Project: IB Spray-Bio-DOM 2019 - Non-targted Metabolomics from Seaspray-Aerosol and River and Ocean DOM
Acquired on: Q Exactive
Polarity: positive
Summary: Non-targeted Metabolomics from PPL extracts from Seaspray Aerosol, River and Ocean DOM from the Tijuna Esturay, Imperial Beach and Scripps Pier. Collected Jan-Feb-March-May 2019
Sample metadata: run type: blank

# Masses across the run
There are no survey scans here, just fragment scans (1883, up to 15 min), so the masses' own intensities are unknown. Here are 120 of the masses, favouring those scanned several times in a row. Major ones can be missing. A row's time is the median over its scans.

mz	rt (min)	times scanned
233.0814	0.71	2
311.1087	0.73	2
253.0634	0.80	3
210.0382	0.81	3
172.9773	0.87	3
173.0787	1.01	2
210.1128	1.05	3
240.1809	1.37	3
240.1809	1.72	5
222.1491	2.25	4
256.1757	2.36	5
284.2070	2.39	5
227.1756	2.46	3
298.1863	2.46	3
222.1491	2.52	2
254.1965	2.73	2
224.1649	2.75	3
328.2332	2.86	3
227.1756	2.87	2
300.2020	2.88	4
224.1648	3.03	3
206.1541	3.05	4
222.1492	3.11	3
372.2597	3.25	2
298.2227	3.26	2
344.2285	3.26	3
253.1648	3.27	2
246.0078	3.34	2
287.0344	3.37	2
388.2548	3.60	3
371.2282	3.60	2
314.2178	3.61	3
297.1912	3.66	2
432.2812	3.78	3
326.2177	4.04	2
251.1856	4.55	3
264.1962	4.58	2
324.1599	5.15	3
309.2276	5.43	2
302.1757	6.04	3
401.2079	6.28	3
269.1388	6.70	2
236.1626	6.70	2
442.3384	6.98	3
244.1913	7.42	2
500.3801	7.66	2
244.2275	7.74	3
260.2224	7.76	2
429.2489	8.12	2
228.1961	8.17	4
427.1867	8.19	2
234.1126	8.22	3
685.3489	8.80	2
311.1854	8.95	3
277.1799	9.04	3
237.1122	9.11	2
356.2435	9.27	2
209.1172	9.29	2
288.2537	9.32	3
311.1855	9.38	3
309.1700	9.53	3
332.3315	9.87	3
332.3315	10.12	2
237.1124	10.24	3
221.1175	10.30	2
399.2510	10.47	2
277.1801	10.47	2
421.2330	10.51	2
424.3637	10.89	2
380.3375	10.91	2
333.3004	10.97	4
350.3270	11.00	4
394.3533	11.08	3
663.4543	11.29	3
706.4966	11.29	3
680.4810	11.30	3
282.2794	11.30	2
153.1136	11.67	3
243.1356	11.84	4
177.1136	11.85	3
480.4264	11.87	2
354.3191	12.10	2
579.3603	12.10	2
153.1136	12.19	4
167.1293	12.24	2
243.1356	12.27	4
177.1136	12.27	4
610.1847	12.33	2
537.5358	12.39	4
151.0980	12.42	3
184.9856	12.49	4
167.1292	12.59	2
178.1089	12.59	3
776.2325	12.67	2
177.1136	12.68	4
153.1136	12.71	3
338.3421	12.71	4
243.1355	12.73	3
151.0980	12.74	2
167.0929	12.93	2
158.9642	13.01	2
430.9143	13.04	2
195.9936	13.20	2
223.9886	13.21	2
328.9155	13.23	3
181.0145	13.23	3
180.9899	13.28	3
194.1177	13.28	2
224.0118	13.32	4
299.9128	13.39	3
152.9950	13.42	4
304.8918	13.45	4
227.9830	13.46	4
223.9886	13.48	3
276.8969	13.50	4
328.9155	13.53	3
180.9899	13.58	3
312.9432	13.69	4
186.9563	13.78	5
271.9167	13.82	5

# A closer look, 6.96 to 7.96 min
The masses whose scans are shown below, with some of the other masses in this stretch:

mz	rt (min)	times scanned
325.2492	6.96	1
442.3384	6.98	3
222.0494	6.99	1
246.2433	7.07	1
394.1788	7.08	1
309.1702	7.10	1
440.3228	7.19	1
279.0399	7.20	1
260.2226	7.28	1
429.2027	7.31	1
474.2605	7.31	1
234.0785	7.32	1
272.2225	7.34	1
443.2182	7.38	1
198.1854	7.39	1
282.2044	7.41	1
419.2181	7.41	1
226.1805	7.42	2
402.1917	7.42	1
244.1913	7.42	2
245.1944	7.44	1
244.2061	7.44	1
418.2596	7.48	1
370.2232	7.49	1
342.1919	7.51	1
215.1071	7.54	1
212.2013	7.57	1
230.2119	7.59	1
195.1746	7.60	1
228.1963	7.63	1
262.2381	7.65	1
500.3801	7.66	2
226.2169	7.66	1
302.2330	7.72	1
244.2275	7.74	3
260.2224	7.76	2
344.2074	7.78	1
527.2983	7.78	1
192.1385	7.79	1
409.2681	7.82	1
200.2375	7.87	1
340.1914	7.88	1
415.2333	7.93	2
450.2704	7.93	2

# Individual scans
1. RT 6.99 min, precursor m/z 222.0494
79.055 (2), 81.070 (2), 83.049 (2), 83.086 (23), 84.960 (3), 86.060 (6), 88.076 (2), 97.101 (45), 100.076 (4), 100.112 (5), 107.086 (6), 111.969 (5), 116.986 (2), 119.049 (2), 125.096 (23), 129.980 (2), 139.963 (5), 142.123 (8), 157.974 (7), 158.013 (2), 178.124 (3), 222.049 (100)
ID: Ion C8H17BrNO+, likely [M+H]+ of C8H16BrNO; structure open. Likely class: Fatty Acyls.
Possible structures for C8H16BrNO [M+H]+ (probability):
- 8-bromooctanamide, NC(=O)CCCCCCCBr, p=50%
- other, p=50%
Assigned peaks:
- m/z 222.049 precursor
- m/z 142.123 C8H16NO+ (HBr lost)
- m/z 107.086 C8H11+
- m/z 100.112 C6H14N+
- m/z 100.076 C5H10NO+
- m/z 97.101 C7H13+
- m/z 86.060 C4H8NO+
- m/z 83.086 C6H11+
- m/z 83.049 C5H7O+
- m/z 81.070 C6H9+
- m/z 79.055 C6H7+

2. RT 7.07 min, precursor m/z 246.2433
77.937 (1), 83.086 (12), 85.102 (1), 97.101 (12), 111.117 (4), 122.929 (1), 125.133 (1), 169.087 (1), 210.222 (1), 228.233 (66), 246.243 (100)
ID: Ion C14H32NO2+, likely [M+H]+ of C14H31NO2; structure open.
Assigned peaks:
- m/z 246.243 precursor
- m/z 228.233 C14H30NO+ (H2O lost)
- m/z 111.117 C8H15+
- m/z 97.101 C7H13+
- m/z 83.086 C6H11+

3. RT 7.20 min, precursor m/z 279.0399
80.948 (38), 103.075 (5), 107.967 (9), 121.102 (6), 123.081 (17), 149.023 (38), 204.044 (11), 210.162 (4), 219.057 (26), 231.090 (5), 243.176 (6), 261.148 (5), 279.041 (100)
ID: Formula: undetermined. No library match.

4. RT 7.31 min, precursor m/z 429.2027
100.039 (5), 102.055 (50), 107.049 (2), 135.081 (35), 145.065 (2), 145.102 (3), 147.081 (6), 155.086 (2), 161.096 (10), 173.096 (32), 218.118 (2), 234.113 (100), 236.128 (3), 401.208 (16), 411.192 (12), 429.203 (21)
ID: Best ion formula, uncertain: C23H29N2O6+.
Assigned peaks:
- m/z 429.203 precursor
- m/z 411.192 C23H27N2O5+ (H2O lost)
- m/z 401.208 C22H29N2O5+ (CO lost)
- m/z 234.113 C13H16NO3+
- m/z 173.096 C12H13O+
- m/z 161.096 C11H13O+
- m/z 147.081 C10H11O+
- m/z 135.081 C9H11O+
- m/z 102.055 C4H8NO2+
- m/z 100.039 C4H6NO2+

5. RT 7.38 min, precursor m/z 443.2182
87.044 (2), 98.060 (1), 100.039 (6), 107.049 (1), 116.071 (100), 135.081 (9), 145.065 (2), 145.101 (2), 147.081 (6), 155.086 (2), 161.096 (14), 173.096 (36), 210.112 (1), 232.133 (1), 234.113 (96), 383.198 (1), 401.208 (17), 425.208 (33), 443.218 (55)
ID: Ion formula C24H31N2O6+; adduct and structure open. Likely class: Benzene and substituted derivatives.
Assigned peaks:
- m/z 443.218 precursor
- m/z 425.208 C24H29N2O5+ (H2O lost)
- m/z 401.208 C22H29N2O5+ (C2H2O lost)
- m/z 234.113 C13H16NO3+
- m/z 173.096 C12H13O+
- m/z 161.096 C11H13O+
- m/z 147.081 C10H11O+
- m/z 135.081 C9H11O+
- m/z 116.071 C5H10NO2+
- m/z 100.039 C4H6NO2+

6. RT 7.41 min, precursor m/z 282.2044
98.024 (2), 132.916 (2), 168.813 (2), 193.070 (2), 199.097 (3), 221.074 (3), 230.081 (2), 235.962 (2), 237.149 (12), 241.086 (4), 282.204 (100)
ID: Ion formula C14H29NNaO3+; adduct and structure open. Another ion of the same compound would help confirm this.

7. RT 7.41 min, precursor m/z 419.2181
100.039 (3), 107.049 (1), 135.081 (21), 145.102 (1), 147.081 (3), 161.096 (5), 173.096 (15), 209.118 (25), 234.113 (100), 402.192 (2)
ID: Ion C22H31N2O6+, likely [M+NH4]+ of C22H27NO6; structure open. Likely class: Benzene and substituted derivatives.
Possible structures for C22H27NO6 [M+NH4]+ (probability):
- CC(C)(c1ccc(OCC(O)CO)cc1)c1ccc(OCC2CNC(=O)O2)cc1 (in silico), p=19%
- other, p=81%
Assigned peaks:
- m/z 234.113 C13H16NO3+
- m/z 209.118 C12H17O3+
- m/z 173.096 C12H13O+
- m/z 161.096 C11H13O+
- m/z 135.081 C9H11O+

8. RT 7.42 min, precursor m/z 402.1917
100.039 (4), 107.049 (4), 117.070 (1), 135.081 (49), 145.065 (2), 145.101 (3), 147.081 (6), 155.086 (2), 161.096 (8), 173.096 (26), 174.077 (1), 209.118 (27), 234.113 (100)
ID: Appears at about the same time as scan 7, and together they fit one molecule, C22H27NO6, as [M+NH4]+ there and [M+H]+ here. The ion is then C22H28NO6+.
Assigned peaks:
- m/z 234.113 C13H16NO3+
- m/z 209.118 C12H17O3+
- m/z 173.096 C12H13O+
- m/z 161.096 C11H13O+
- m/z 147.081 C10H11O+
- m/z 135.081 C9H11O+

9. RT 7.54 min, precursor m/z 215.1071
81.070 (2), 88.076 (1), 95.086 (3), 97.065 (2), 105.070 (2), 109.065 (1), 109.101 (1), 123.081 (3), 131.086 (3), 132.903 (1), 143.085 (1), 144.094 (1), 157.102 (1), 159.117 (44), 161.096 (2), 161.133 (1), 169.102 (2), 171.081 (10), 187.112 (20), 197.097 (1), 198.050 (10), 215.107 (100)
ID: Ion formula C14H15O2+; adduct and structure open.
Assigned peaks:
- m/z 215.107 precursor
- m/z 187.112 C13H15O+ (CO lost)
- m/z 171.081 C12H11O+ (C2H4O lost)
- m/z 159.117 C12H15+ (C2O2 lost)
- m/z 131.086 C10H11+ (C4H4O2 lost)
- m/z 123.081 C8H11O+ (C6H4O lost)
- m/z 97.065 C6H9O+
- m/z 95.086 C7H11+
- m/z 81.070 C6H9+

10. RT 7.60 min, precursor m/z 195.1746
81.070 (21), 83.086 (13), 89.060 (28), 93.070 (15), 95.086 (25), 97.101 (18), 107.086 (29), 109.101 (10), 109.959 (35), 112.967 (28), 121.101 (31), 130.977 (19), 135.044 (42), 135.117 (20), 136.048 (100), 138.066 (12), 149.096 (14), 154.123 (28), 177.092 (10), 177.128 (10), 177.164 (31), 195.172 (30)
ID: Ion formula C13H23O+; adduct and structure open. May be an in-source fragment.

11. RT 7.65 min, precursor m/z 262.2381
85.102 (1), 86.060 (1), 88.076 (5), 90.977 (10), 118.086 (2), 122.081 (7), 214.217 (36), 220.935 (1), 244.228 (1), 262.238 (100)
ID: Best ion formula, uncertain: C14H32NO3+.
Assigned peaks:
- m/z 262.238 precursor
- m/z 244.228 C14H30NO2+ (H2O lost)
- m/z 214.217 C13H28NO+ (CH4O2 lost)
- m/z 122.081 C4H12NO3+
- m/z 118.086 C5H12NO2+
- m/z 88.076 C4H10NO+

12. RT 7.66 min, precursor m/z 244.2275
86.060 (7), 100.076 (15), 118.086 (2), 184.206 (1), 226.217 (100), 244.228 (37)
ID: Ion C14H30NO2+, likely [M+H]+ of C14H29NO2; structure open.
Assigned peaks:
- m/z 244.228 precursor
- m/z 226.217 C14H28NO+ (H2O lost)
- m/z 100.076 C5H10NO+
- m/z 86.060 C4H8NO+

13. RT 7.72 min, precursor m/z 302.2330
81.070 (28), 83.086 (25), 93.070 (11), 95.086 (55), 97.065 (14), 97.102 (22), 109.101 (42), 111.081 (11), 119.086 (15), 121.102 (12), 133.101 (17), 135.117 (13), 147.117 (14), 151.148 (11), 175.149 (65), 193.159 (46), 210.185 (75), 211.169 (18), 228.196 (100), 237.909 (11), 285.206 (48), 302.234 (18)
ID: Ion formula C16H32NO4+; adduct and structure open.
Assigned peaks:
- m/z 302.234 precursor
- m/z 285.206 C16H29O4+ (NH3 lost)
- m/z 228.196 C13H26NO2+ (C3H6O2 lost)
- m/z 211.169 C13H23O2+ (C3H9NO2 lost)
- m/z 210.185 C13H24NO+ (C3H8O3 lost)
- m/z 193.159 C13H21O+
- m/z 175.149 C13H19+
- m/z 151.148 C11H19+
- m/z 147.117 C11H15+
- m/z 135.117 C10H15+
- m/z 133.101 C10H13+
- m/z 121.102 C9H13+
- m/z 119.086 C9H11+
- m/z 111.081 C7H11O+
- m/z 109.101 C8H13+
- m/z 97.102 C7H13+
- m/z 97.065 C6H9O+
- m/z 95.086 C7H11+
- m/z 93.070 C7H9+
- m/z 83.086 C6H11+
- m/z 81.070 C6H9+

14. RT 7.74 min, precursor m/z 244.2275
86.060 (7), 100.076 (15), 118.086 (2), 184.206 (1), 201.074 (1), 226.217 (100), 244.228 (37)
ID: Ion C14H30NO2+, likely [M+H]+ of C14H29NO2; structure open.
Assigned peaks:
- m/z 244.228 precursor
- m/z 226.217 C14H28NO+ (H2O lost)
- m/z 100.076 C5H10NO+
- m/z 86.060 C4H8NO+

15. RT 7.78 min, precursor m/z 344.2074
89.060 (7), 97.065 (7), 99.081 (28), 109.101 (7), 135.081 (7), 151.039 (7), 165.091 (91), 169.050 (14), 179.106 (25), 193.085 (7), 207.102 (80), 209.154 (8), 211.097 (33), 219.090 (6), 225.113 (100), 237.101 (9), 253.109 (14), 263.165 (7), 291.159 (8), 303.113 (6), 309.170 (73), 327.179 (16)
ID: Ion C17H30NO6+, likely [M+NH4]+ of C17H26O6; structure open.
Assigned peaks:
- m/z 309.170 C17H25O5+ (H2O + NH3 lost)
- m/z 291.159 C17H23O4+ (2 H2O + NH3 lost)
- m/z 263.165 C16H23O3+
- m/z 225.113 C12H17O4+
- m/z 211.097 C11H15O4+
- m/z 209.154 C13H21O2+
- m/z 179.106 C11H15O2+
- m/z 169.050 C8H9O4+
- m/z 165.091 C10H13O2+
- m/z 151.039 C8H7O3+
- m/z 135.081 C9H11O+
- m/z 109.101 C8H13+
- m/z 99.081 C6H11O+
- m/z 97.065 C6H9O+
- m/z 89.060 C4H9O2+

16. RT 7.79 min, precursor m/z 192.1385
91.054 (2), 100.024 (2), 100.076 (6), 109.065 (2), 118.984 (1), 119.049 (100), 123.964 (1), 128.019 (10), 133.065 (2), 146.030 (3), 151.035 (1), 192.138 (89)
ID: Ion formula C12H18NO+; adduct and structure open. Likely class: Benzene and substituted derivatives.
Assigned peaks:
- m/z 192.138 precursor
- m/z 119.049 C8H7O+ (C4H11N lost)
- m/z 100.076 C5H10NO+ (C7H8 lost)

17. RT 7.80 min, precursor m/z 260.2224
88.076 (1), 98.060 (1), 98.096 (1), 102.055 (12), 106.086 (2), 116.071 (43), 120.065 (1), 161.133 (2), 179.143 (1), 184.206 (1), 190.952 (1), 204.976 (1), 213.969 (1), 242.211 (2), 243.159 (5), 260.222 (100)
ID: Ion C14H30NO3+, likely [M+H]+ of C14H29NO3; structure open.
Assigned peaks:
- m/z 260.222 precursor
- m/z 242.211 C14H28NO2+ (H2O lost)
- m/z 161.133 C12H17+
- m/z 116.071 C5H10NO2+
- m/z 106.086 C4H12NO2+
- m/z 102.055 C4H8NO2+

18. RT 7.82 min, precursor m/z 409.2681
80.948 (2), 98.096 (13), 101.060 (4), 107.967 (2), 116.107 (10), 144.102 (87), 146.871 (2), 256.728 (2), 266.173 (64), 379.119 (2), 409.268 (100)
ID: Small ions: 144.102 C7H14NO2+, 116.107 C6H14NO+, 101.060 C5H9O2+, 98.096 C6H12N+. Formula: undetermined. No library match.

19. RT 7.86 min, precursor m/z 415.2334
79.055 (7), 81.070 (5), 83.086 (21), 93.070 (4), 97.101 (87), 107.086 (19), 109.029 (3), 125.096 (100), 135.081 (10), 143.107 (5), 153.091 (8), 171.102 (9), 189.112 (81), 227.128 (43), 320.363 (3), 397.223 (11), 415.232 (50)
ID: Ion formula C21H35O8+; adduct and structure open.
Assigned peaks:
- m/z 415.232 precursor
- m/z 397.223 C21H33O7+ (H2O lost)
- m/z 227.128 C12H19O4+
- m/z 189.112 C9H17O4+
- m/z 171.102 C9H15O3+
- m/z 153.091 C9H13O2+
- m/z 143.107 C8H15O2+
- m/z 135.081 C9H11O+
- m/z 125.096 C8H13O+
- m/z 107.086 C8H11+
- m/z 97.101 C7H13+
- m/z 83.086 C6H11+
- m/z 81.070 C6H9+
- m/z 79.055 C6H7+

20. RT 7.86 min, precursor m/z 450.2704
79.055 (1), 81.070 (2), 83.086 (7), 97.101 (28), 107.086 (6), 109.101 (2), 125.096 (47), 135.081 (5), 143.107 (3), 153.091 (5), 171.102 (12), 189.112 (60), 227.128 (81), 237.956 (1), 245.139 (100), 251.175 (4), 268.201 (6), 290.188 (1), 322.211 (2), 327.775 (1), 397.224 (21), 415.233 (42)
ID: Best ion formula, uncertain: C21H40NO9+.
Assigned peaks:
- m/z 415.233 C21H35O8+ (H2O + NH3 lost)
- m/z 397.224 C21H33O7+ (2 H2O + NH3 lost)
- m/z 245.139 C12H21O5+
- m/z 227.128 C12H19O4+
- m/z 189.112 C9H17O4+
- m/z 171.102 C9H15O3+
- m/z 153.091 C9H13O2+
- m/z 135.081 C9H11O+
- m/z 125.096 C8H13O+
- m/z 107.086 C8H11+
- m/z 97.101 C7H13+
- m/z 83.086 C6H11+

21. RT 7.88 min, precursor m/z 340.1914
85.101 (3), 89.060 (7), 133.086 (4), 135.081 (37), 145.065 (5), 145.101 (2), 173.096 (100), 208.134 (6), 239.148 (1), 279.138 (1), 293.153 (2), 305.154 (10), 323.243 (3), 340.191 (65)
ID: Ion formula C21H26NO3+; adduct and structure open.
Assigned peaks:
- m/z 340.191 precursor
- m/z 305.154 C21H21O2+ (H2O + NH3 lost)
- m/z 208.134 C12H18NO2+
- m/z 173.096 C12H13O+
- m/z 145.065 C10H9O+
- m/z 135.081 C9H11O+

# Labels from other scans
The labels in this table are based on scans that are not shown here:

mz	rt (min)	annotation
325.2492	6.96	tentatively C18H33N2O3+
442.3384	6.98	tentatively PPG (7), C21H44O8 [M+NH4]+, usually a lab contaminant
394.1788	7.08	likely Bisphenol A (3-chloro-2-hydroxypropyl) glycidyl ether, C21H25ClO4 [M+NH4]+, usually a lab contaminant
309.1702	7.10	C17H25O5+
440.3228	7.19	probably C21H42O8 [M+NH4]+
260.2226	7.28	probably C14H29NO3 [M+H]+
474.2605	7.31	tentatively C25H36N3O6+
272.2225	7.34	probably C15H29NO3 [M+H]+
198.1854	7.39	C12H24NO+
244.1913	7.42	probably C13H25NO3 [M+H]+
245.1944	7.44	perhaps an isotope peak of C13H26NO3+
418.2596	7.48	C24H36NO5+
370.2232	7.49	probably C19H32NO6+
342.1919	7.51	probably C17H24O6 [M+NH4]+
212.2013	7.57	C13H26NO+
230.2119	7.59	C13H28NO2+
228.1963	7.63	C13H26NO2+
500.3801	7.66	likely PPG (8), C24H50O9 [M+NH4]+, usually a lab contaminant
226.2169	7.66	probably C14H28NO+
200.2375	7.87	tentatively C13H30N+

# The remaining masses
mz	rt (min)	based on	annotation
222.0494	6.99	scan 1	probably C8H16BrNO [M+H]+
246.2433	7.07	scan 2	probably C14H31NO2 [M+H]+
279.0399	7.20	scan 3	unknown
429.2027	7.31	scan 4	tentatively C23H29N2O6+
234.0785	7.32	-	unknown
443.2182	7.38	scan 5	C24H31N2O6+
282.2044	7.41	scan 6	probably C14H29NNaO3+
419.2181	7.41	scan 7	probably C22H27NO6 [M+NH4]+
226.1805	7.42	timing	probably [M+H-H2O]+ of the molecule that gives 244.1913 (C13H25NO3)
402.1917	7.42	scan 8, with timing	probably [M+H]+ of the molecule that gives 419.2181 (C22H27NO6)
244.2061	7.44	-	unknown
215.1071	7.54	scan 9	C14H15O2+
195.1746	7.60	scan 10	probably C13H23O+
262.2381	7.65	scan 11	tentatively C14H32NO3+
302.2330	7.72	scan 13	C16H32NO4+
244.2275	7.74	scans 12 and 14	probably C14H29NO2 [M+H]+
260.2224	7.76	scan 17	probably C14H29NO3 [M+H]+
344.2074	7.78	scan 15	probably C17H26O6 [M+NH4]+
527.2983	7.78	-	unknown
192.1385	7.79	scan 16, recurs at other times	C12H18NO+ (perhaps background, or a peak's tail)
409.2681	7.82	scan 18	unknown
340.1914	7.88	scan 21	C21H26NO3+
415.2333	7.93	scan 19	C21H35O8+
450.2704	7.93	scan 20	tentatively C21H40NO9+

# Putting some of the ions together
- At 7.41 min, 2 masses probably come from one molecule, C22H27NO6: 419.2181 [M+NH4]+ and 402.1917 [M+H]+.
- At 7.42 min, 2 masses probably come from one molecule, C13H25NO3: 244.1913 [M+H]+ and 226.1805 [M+H-H2O]+.